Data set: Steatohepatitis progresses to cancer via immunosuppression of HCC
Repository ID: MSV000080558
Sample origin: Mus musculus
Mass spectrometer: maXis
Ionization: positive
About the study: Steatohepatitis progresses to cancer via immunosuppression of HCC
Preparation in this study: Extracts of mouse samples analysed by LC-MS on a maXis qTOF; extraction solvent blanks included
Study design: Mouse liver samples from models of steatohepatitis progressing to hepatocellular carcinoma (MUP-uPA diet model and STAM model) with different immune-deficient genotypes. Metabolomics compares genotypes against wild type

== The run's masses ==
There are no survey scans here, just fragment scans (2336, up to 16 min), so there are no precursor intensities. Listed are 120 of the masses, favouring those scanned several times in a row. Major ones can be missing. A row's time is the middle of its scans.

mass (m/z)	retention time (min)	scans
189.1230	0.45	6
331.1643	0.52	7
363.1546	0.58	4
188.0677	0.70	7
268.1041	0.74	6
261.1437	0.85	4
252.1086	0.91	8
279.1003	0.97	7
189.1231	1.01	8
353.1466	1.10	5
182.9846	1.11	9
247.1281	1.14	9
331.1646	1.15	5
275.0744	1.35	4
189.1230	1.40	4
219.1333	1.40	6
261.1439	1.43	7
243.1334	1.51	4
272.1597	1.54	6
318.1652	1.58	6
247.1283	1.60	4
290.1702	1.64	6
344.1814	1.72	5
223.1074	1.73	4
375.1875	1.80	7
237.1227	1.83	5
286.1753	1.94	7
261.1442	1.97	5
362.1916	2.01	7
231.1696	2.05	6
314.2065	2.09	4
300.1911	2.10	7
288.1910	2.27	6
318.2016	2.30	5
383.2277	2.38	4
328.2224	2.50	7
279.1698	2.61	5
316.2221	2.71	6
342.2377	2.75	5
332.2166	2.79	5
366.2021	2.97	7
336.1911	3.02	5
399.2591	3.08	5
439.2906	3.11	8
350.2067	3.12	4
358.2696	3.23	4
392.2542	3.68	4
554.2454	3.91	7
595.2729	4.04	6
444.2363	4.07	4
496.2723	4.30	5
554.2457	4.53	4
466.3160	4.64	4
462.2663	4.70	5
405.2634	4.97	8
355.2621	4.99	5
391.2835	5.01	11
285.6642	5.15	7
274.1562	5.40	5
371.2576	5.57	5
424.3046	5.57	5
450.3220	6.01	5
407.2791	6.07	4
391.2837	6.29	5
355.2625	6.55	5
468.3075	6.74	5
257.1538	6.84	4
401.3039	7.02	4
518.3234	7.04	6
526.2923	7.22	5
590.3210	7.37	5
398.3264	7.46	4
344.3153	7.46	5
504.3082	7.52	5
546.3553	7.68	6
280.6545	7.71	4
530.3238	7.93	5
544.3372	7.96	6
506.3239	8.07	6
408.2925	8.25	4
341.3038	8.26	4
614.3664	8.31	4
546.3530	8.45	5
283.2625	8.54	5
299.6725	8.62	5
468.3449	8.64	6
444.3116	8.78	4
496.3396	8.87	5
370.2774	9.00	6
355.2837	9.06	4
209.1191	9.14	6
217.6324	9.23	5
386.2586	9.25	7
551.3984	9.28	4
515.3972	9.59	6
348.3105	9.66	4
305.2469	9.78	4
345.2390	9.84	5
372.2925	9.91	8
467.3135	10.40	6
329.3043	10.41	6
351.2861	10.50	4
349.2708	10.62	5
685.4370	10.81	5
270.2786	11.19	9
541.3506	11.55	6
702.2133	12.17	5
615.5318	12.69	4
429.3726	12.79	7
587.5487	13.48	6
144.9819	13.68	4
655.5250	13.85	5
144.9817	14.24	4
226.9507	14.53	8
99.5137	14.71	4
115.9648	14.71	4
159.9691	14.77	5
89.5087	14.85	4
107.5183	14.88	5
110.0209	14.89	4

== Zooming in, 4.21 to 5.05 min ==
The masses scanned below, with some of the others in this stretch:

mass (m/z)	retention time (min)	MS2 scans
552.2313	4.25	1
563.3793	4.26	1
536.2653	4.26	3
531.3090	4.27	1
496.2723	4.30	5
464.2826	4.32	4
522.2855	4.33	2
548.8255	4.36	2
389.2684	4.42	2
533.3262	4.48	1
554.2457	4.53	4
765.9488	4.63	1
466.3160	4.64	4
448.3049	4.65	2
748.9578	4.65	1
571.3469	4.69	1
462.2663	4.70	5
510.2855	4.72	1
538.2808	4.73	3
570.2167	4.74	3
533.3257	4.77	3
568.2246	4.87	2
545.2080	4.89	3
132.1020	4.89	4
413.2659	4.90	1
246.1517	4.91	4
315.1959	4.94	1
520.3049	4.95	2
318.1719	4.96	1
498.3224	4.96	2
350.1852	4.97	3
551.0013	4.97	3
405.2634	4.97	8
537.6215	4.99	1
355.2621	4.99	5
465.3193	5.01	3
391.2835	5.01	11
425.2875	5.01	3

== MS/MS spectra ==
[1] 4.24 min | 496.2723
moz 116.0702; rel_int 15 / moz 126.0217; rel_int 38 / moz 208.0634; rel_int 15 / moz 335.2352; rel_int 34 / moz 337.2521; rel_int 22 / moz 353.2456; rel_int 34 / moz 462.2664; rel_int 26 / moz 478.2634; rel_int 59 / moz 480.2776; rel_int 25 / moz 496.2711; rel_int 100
C26H42NO6S+; most likely C26H41NO6S as [M+H]+. No structure assigned.

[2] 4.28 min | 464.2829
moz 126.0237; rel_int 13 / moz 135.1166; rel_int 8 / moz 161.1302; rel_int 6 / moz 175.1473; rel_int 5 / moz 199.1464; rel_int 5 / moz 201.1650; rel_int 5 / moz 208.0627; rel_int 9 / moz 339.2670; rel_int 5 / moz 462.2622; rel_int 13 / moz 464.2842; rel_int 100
Ion formula C26H42NO4S+; adduct and structure open.

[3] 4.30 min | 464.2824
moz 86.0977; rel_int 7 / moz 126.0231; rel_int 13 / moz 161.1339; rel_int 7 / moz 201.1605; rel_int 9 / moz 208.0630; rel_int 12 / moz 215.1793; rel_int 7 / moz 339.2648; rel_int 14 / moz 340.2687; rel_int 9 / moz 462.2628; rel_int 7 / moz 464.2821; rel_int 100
Ion formula C26H42NO4S+; adduct and structure open.

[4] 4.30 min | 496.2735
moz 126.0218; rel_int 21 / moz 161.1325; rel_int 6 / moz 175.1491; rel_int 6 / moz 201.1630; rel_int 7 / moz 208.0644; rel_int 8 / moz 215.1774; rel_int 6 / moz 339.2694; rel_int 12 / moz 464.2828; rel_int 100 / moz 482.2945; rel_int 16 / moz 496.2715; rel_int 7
Ion formula C26H42NO6S+; adduct and structure open. This scan alone may not settle the call.

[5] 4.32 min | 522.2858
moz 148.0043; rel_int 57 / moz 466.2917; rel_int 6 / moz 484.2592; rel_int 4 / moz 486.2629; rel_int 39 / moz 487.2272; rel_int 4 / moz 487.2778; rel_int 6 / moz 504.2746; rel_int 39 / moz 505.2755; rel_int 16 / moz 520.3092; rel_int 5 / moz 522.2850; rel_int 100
C26H45NNaO6S+; most likely C26H45NO6S as [M+Na]+. No structure assigned. Estimated probability 0.90. Likely class: Steroids and steroid derivatives.
Assigned peaks:
- 148.0043 C2H7NNaO3S+
- 504.2746 C26H43NNaO5S+ (loss of H2O)
- 522.2850 C26H45NNaO6S+ precursor
Possible structures for C26H45NO6S [M+Na]+ (probability):
- Taurodeoxycholic acid, CC(CCC(=O)NCCS(=O)(=O)O)C1CCC2C3CCC4CC(O)CCC4(C)C3CC(O)C12C 0.26
- Taurochenodeoxycholic acid, CC(CCC(=O)NCCS(=O)(=O)O)C1CCC2C3C(O)CC4CC(O)CCC4(C)C3CCC12C 0.06
- something else 0.68

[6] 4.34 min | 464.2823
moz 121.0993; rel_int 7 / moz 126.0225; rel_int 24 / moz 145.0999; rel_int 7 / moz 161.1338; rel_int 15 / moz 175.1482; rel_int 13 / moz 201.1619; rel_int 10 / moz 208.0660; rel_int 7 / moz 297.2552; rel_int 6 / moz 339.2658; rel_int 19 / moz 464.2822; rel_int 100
Ion formula C26H42NO4S+; adduct and structure open.

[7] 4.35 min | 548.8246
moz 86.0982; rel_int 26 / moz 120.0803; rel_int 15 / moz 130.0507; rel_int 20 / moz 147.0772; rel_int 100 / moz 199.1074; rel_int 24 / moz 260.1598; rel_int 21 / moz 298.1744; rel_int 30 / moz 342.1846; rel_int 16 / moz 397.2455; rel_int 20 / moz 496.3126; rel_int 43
Small ions: 130.0507 C5H8NO3+, 120.0803 C8H10N+. Possible markers: 120.0803 (phenylalanine immonium).

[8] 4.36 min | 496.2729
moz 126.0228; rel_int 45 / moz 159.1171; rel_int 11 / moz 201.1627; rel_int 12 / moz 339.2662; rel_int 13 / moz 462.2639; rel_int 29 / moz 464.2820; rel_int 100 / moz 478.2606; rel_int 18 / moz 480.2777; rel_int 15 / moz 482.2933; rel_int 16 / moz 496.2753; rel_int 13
Ion formula C26H42NO6S+; adduct and structure open. This scan alone may not settle the call.

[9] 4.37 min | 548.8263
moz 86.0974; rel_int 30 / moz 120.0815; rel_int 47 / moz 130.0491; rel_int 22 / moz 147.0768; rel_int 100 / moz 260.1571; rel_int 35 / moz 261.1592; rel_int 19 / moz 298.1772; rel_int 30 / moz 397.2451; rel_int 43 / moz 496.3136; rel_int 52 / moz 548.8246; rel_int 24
Small ions: 147.0768 C5H11N2O3+, 130.0491 C5H8NO3+, 120.0815 C8H10N+. Possible markers: 120.0815 (phenylalanine immonium).

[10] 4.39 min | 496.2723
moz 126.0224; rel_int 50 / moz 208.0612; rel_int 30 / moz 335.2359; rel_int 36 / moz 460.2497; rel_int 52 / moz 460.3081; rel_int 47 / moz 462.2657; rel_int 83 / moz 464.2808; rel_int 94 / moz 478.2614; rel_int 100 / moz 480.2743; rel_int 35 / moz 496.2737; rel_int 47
Ion formula C26H42NO6S+; adduct and structure open.

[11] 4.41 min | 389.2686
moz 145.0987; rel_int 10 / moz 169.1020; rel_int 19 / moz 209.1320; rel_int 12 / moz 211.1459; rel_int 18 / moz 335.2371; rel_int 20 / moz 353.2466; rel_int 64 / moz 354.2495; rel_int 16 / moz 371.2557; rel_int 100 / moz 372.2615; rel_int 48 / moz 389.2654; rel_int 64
Neutral losses: 3 H2O to 335.2371. Small ions: 169.1020 C13H13+.

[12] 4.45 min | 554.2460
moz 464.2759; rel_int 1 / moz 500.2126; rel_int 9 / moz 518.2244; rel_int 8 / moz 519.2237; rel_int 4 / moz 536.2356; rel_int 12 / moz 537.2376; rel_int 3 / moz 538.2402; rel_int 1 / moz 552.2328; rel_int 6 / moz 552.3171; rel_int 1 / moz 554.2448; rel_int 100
Neutral losses: H2O to 536.2356, 2 H2O to 518.2244. Formula candidates: C27H37N3NaO8+, score 0.37; C27H35F3N3O6+, score 0.11.

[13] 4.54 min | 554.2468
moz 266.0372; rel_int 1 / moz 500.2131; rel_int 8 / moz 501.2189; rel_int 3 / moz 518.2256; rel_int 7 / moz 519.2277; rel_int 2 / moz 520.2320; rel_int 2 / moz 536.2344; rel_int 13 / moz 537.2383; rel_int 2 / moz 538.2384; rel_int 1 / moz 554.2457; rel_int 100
Neutral losses: 2 H2O to 518.2256. Formula candidates: C27H37N3NaO8+, score 0.54; C30H34F2N3O5+, score 0.17. Top candidate: [M+Na]+ of C27H37N3O8. Under C27H37N3NaO8+: fragments: 536.2344 C27H35N3NaO7+, 266.0372 C8H9N3NaO6+.

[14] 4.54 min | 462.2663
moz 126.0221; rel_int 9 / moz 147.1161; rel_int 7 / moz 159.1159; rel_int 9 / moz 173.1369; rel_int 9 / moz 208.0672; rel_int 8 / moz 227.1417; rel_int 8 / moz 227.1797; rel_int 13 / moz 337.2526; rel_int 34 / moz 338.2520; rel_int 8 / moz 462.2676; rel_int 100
Tentative composition C26H40NO4S+. Estimated probability 0.55.
Assigned peaks:
- 126.0221 C2H8NO3S+
- 147.1161 C11H15+
- 173.1369 C10H21S+
- 227.1797 C17H23+
- 337.2526 C24H33O+
- 338.2520 C20H36NOS+
- 462.2676 C26H40NO4S+ precursor

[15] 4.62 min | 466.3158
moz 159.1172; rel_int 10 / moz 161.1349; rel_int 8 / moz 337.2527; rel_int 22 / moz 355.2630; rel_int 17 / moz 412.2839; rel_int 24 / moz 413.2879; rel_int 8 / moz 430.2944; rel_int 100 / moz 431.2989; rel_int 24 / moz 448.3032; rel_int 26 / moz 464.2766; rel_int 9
Tentatively glycohyocholic acid, CC(CCC(=O)NCC(=O)O)C1CCC2C3C(O)C(O)C4CC(O)CCC4(C)C3CCC12C or a related isomer (C26H43NO6, [M+H]+). Estimated probability 0.58. Likely class: Steroids and steroid derivatives.
Assigned peaks:
- 159.1172 C12H15+
- 337.2527 C24H33O+
- 355.2630 C24H35O2+
- 412.2839 C26H38NO3+ (loss of 3 H2O)
- 430.2944 C26H40NO4+ (loss of 2 H2O)

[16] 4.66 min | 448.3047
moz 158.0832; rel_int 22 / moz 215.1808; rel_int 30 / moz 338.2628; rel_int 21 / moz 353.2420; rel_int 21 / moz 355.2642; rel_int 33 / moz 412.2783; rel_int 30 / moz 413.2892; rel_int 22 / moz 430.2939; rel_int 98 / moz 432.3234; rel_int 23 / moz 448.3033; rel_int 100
Comes out with scan 15, and together they fit one molecule, C26H43NO6, as [M+H]+ there and [M+H-H2O]+ here. So this ion is probably C26H42NO5+.

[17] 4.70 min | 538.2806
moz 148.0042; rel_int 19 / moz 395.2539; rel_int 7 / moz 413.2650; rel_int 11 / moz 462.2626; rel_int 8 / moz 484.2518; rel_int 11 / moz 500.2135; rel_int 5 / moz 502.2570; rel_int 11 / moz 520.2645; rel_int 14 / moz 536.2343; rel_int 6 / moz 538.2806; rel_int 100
Tentatively Taurocholic acid, CC(CCC(=O)NCCS(=O)(=O)O)C1CCC2C3C(O)CC4CC(O)CCC4(C)C3CC(O)C12C or a related isomer (C26H45NO7S, [M+Na]+).

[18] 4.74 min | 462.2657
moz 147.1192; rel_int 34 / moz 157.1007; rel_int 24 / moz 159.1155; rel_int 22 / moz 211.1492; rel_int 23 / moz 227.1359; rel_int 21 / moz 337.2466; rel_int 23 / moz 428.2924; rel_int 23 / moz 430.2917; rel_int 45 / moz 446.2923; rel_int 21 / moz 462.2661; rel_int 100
Ion formula C26H40NO4S+; adduct and structure open. This scan alone may not settle the call.

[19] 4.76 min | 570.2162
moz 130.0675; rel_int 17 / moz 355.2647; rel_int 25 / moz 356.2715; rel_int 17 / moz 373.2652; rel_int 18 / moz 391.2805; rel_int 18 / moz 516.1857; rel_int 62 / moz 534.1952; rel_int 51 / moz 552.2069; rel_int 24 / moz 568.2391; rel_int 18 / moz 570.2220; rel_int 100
Neutral losses: H2O to 552.2069, 2 H2O to 534.1952, 3 H2O to 516.1857.

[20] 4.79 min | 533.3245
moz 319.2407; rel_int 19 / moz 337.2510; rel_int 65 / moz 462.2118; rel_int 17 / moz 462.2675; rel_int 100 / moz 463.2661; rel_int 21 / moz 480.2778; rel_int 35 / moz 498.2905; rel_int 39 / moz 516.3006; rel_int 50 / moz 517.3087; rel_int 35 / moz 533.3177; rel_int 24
Comes out with scan 17, and the two masses fit one molecule, C26H45NO7S, as [M+Na]+ there and [M+NH4]+ here. [M+NH4]+ of C26H45NO7S; probably Taurocholic acid, CC(CCC(=O)NCCS(=O)(=O)O)C1CCC2C3C(O)CC4CC(O)CCC4(C)C3CC(O)C12C or a near isomer. Estimated probability 0.74. Likely class: Steroids and steroid derivatives.
Assigned peaks:
- 337.2510 C16H37N2O3S+
- 462.2675 C26H40NO4S+
- 480.2778 C26H42NO5S+ (loss of 2 H2O + NH3)
- 498.2905 C26H44NO6S+ (loss of H2O + NH3)
- 516.3006 C26H46NO7S+ (loss of NH3)
- 517.3087 C26H47NO7S+•
Possible structures for C26H45NO7S [M+NH4]+ (probability):
- CC(CCC(=O)NCCS(=O)(=O)O)C1CCC2C3(O)CCC4CC(O)CCC4(C)C3CC(O)C12C 0.09
- Taurocholic acid, CC(CCC(=O)NCCS(=O)(=O)O)C1CCC2C3C(O)CC4CC(O)CCC4(C)C3CC(O)C12C 0.09
- CC(CCC(=O)NCCS(=O)(=O)O)C1CCC2C3C(O)CC4CC(O)CCC4(C)C3(O)CCC12C 0.03
- something else 0.79

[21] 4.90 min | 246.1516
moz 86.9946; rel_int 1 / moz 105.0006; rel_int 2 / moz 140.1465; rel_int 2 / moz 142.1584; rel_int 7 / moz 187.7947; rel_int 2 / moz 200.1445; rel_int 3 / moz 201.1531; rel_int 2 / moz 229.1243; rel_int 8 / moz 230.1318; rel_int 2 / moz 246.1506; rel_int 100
Small ions: 142.1584 C9H20N+.

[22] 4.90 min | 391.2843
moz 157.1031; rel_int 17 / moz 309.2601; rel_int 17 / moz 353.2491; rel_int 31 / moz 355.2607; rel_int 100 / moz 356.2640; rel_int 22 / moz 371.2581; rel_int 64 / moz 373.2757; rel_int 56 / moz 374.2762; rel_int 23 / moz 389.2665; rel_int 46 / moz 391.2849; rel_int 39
Ion formula C24H39O4+; adduct and structure open. This scan alone may not settle the call.

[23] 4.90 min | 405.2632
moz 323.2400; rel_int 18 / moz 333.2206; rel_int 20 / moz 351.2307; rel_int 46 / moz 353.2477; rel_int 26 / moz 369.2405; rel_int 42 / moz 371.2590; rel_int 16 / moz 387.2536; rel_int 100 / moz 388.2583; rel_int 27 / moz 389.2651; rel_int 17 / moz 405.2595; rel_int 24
C24H37O5+; most likely C24H36O5 as [M+H]+. No structure assigned. Estimated probability 0.72. Likely class: Steroids and steroid derivatives.
Assigned peaks:
- 333.2206 C24H29O+
- 351.2307 C24H31O2+ (loss of 3 H2O)
- 387.2536 C24H35O4+ (loss of H2O)
- 405.2595 C24H37O5+ precursor
Possible structures for C24H36O5 [M+H]+ (probability):
- 3alpha-Hydroxy-1,7-dioxo-5beta-cholan-24-oic Acid, CC(CCC(=O)O)C1CCC2C3C(=O)CC4CC(O)CC(=O)C4(C)C3CCC12C 0.05
- CC(CCC(=O)O)C1CCC2C3C(=O)C(O)C4CC(=O)CCC4(C)C3CCC12C 0.05
- something else 0.90

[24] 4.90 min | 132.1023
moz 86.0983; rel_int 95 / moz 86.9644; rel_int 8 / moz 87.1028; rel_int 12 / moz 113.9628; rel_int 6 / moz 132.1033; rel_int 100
Tentative composition C6H14NO2+. This scan alone may not settle the call.

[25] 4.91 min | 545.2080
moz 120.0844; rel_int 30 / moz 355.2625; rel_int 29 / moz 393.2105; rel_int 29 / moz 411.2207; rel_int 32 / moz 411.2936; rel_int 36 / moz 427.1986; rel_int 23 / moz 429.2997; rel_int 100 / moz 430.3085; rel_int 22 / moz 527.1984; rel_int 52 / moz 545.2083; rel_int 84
Neutral losses: H2O to 527.1984.

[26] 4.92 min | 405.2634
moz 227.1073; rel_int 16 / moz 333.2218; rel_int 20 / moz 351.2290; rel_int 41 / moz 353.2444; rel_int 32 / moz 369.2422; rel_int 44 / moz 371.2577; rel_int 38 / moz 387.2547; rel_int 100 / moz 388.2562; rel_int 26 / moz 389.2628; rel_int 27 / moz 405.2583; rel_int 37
Neutral losses: H2O to 387.2547, 2 H2O to 369.2422.

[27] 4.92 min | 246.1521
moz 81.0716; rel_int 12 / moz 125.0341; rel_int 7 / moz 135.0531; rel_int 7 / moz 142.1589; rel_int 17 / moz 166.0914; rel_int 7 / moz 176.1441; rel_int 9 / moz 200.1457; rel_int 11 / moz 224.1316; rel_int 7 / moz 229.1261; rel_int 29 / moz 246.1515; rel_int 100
Tentative composition C12H24NO2S+.

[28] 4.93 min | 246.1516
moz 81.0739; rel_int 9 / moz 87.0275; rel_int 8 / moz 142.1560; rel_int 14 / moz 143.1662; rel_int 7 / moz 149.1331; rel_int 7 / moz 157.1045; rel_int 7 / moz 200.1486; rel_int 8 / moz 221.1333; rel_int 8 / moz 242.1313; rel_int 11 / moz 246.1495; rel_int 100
No annotation.

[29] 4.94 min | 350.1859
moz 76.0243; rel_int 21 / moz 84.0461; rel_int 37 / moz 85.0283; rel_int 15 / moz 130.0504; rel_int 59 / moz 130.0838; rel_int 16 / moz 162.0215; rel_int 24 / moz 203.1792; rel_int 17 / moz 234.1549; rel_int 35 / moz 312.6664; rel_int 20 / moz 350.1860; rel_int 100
Small ions: 130.0504 C5H8NO3+, 85.0283 C4H5O2+.

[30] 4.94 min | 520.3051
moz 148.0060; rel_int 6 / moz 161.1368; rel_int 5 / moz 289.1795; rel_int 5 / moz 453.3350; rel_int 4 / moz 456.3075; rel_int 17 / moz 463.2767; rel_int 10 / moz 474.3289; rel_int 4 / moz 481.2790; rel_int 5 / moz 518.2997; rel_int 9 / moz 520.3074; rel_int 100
Tentative composition C27H47NNaO5S+.

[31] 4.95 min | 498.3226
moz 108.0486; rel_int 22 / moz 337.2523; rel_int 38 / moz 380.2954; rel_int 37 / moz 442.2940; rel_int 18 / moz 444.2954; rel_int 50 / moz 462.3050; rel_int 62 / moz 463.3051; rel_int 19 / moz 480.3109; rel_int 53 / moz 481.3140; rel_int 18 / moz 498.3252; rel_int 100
C27H48NO5S+; most likely C27H47NO5S as [M+H]+. No structure assigned. Estimated probability 0.88. Likely class: Steroids and steroid derivatives.
Assigned peaks:
- 108.0486 C3H10NOS+
- 337.2523 C24H33O+
- 380.2954 C26H38NO+
- 444.2954 C27H42NO2S+ (loss of 3 H2O)
- 462.3050 C27H44NO3S+ (loss of 2 H2O)
- 498.3252 C27H48NO5S+ precursor
Possible structures for C27H47NO5S [M+H]+ (probability):
- CC(CCC(=O)NCCS(C)=O)C1CCC2C3C(O)CC4CC(O)CCC4(C)C3CC(O)C12C 0.40
- CC(CCC(=O)NCCS(C)(=O)=O)C1CCC2C3CCC4CC(O)CCC4(C)C3CC(O)C12C 0.04
- CC(CCC(=O)O)C1CCC2C3C(O)CC4CC(NCCS(C)=O)CCC4(C)C3CC(O)C12C (in silico) 0.03
- something else 0.53

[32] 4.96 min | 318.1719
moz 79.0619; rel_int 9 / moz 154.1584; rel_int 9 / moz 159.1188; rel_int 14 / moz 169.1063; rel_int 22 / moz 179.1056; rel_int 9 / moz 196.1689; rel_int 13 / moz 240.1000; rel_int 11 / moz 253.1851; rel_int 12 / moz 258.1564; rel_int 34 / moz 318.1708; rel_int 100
Small ions: 154.1584 C10H20N+.

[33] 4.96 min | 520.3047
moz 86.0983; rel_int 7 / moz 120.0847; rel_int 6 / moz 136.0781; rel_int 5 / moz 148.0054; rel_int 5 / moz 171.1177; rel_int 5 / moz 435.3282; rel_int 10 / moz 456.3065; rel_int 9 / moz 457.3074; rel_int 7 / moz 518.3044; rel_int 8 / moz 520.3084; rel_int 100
Comes out with scan 31, and together they fit one molecule, C27H47NO5S, as [M+H]+ there and [M+Na]+ here. So this ion is probably C27H47NNaO5S+.

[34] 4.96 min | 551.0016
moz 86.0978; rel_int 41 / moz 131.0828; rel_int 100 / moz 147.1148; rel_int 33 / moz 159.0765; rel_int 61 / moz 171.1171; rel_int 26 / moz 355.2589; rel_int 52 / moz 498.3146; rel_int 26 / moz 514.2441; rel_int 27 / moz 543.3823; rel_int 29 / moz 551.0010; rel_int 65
Small ions: 171.1171 C13H15+, 159.0765 C6H11N2O3+.

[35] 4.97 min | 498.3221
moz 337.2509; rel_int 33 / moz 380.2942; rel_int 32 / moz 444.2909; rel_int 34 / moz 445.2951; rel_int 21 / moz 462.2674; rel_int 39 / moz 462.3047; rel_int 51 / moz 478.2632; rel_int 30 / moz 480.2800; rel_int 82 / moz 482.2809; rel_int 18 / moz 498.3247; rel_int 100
Ion formula C27H48NO5S+; adduct and structure open. This scan alone may not settle the call.

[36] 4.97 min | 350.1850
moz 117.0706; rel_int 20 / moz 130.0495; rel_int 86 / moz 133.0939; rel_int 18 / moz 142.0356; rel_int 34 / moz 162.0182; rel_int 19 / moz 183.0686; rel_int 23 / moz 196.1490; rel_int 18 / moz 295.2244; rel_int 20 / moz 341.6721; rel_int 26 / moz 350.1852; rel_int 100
Small ions: 130.0495 C5H8NO3+, 117.0706 C9H9+.

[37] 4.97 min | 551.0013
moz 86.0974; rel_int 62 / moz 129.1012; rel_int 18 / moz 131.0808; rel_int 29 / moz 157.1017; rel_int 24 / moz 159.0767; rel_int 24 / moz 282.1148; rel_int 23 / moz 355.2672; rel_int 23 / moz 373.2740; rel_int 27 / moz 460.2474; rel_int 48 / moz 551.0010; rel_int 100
Small ions: 159.0767 C6H11N2O3+, 157.1017 C12H13+, 131.0808 C5H11N2O2+.

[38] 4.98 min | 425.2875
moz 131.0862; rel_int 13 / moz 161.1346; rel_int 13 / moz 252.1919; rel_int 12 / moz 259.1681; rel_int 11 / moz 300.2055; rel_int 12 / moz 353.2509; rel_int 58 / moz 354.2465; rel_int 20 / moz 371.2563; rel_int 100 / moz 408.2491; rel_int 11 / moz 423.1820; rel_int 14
Tentative composition C24H41O6+.

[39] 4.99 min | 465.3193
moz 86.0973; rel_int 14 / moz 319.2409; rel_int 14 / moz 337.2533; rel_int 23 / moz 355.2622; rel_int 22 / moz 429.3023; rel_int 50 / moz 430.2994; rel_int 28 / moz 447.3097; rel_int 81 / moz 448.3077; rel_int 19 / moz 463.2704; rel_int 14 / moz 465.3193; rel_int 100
Neutral losses: H2O to 447.3097. Small ions: 86.0973 C5H12N+. Possible markers: 86.0973 (leucine or isoleucine immonium).

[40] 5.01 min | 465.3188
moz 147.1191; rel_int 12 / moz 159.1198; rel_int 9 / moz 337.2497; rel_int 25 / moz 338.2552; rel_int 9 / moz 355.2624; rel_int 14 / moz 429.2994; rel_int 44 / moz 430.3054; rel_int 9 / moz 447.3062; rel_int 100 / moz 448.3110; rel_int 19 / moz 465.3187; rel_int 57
Tentative composition C27H45O6+. This scan alone may not settle the call.

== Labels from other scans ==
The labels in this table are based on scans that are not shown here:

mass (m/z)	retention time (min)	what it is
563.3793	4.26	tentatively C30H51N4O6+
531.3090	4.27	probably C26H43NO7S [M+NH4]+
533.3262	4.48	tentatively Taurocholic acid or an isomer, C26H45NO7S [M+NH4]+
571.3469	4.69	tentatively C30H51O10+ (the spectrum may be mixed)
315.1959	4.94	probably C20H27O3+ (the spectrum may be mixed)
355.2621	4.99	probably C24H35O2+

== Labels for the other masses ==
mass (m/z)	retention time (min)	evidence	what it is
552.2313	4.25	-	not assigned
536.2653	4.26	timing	probably [M+Na]+ of the molecule that gives 531.3090 (C26H43NO7S)
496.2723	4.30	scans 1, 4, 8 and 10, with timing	probably [M+H-H2O]+ of the molecule that gives 531.3090 (C26H43NO7S)
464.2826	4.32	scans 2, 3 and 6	probably C26H42NO4S+
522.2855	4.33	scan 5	probably C26H45NO6S [M+Na]+
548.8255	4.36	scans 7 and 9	not assigned
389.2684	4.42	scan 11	not assigned
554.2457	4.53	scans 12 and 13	not assigned
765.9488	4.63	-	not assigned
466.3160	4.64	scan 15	tentatively glycohyocholic acid or an isomer, C26H43NO6 [M+H]+
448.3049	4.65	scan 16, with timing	probably [M+H-H2O]+ of the molecule that gives 466.3160 (tentatively glycohyocholic acid or an isomer)
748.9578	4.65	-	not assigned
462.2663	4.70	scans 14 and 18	tentatively C26H40NO4S+
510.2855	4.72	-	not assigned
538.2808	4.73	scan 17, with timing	probably [M+Na]+ of the molecule that gives 533.3257 (likely Taurocholic acid or an isomer)
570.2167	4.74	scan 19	not assigned
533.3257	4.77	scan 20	likely Taurocholic acid or an isomer, C26H45NO7S [M+NH4]+
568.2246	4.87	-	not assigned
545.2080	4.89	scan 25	not assigned
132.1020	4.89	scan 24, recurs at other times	tentatively C6H14NO2+ (perhaps background, or a peak's tail)
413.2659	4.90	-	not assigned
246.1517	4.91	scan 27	tentatively C12H24NO2S+
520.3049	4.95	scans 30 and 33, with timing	probably [M+Na]+ of the molecule that gives 498.3224 (C27H47NO5S)
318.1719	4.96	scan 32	not assigned
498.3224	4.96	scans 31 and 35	probably C27H47NO5S [M+H]+
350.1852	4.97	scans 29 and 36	not assigned
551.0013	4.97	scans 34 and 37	not assigned
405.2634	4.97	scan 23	probably C24H36O5 [M+H]+
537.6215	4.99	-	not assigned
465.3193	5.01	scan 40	tentatively C27H45O6+
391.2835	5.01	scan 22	probably C24H39O4+
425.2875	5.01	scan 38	tentatively C24H41O6+

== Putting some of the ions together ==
- At 4.27 min, 3 masses probably come from one molecule, C26H43NO7S: 531.3090 [M+NH4]+, 536.2653 [M+Na]+ and 496.2723 [M+H-H2O]+.
- At 4.64 min, 2 masses probably come from one molecule, tentatively glycohyocholic acid or an isomer (C26H43NO6): 466.3160 [M+H]+ and 448.3049 [M+H-H2O]+.
- At 4.77 min, 2 masses probably come from one molecule, likely Taurocholic acid or an isomer (C26H45NO7S): 533.3257 [M+NH4]+ and 538.2808 [M+Na]+.
- At 4.96 min, 2 masses probably come from one molecule, C27H47NO5S: 498.3224 [M+H]+ and 520.3049 [M+Na]+.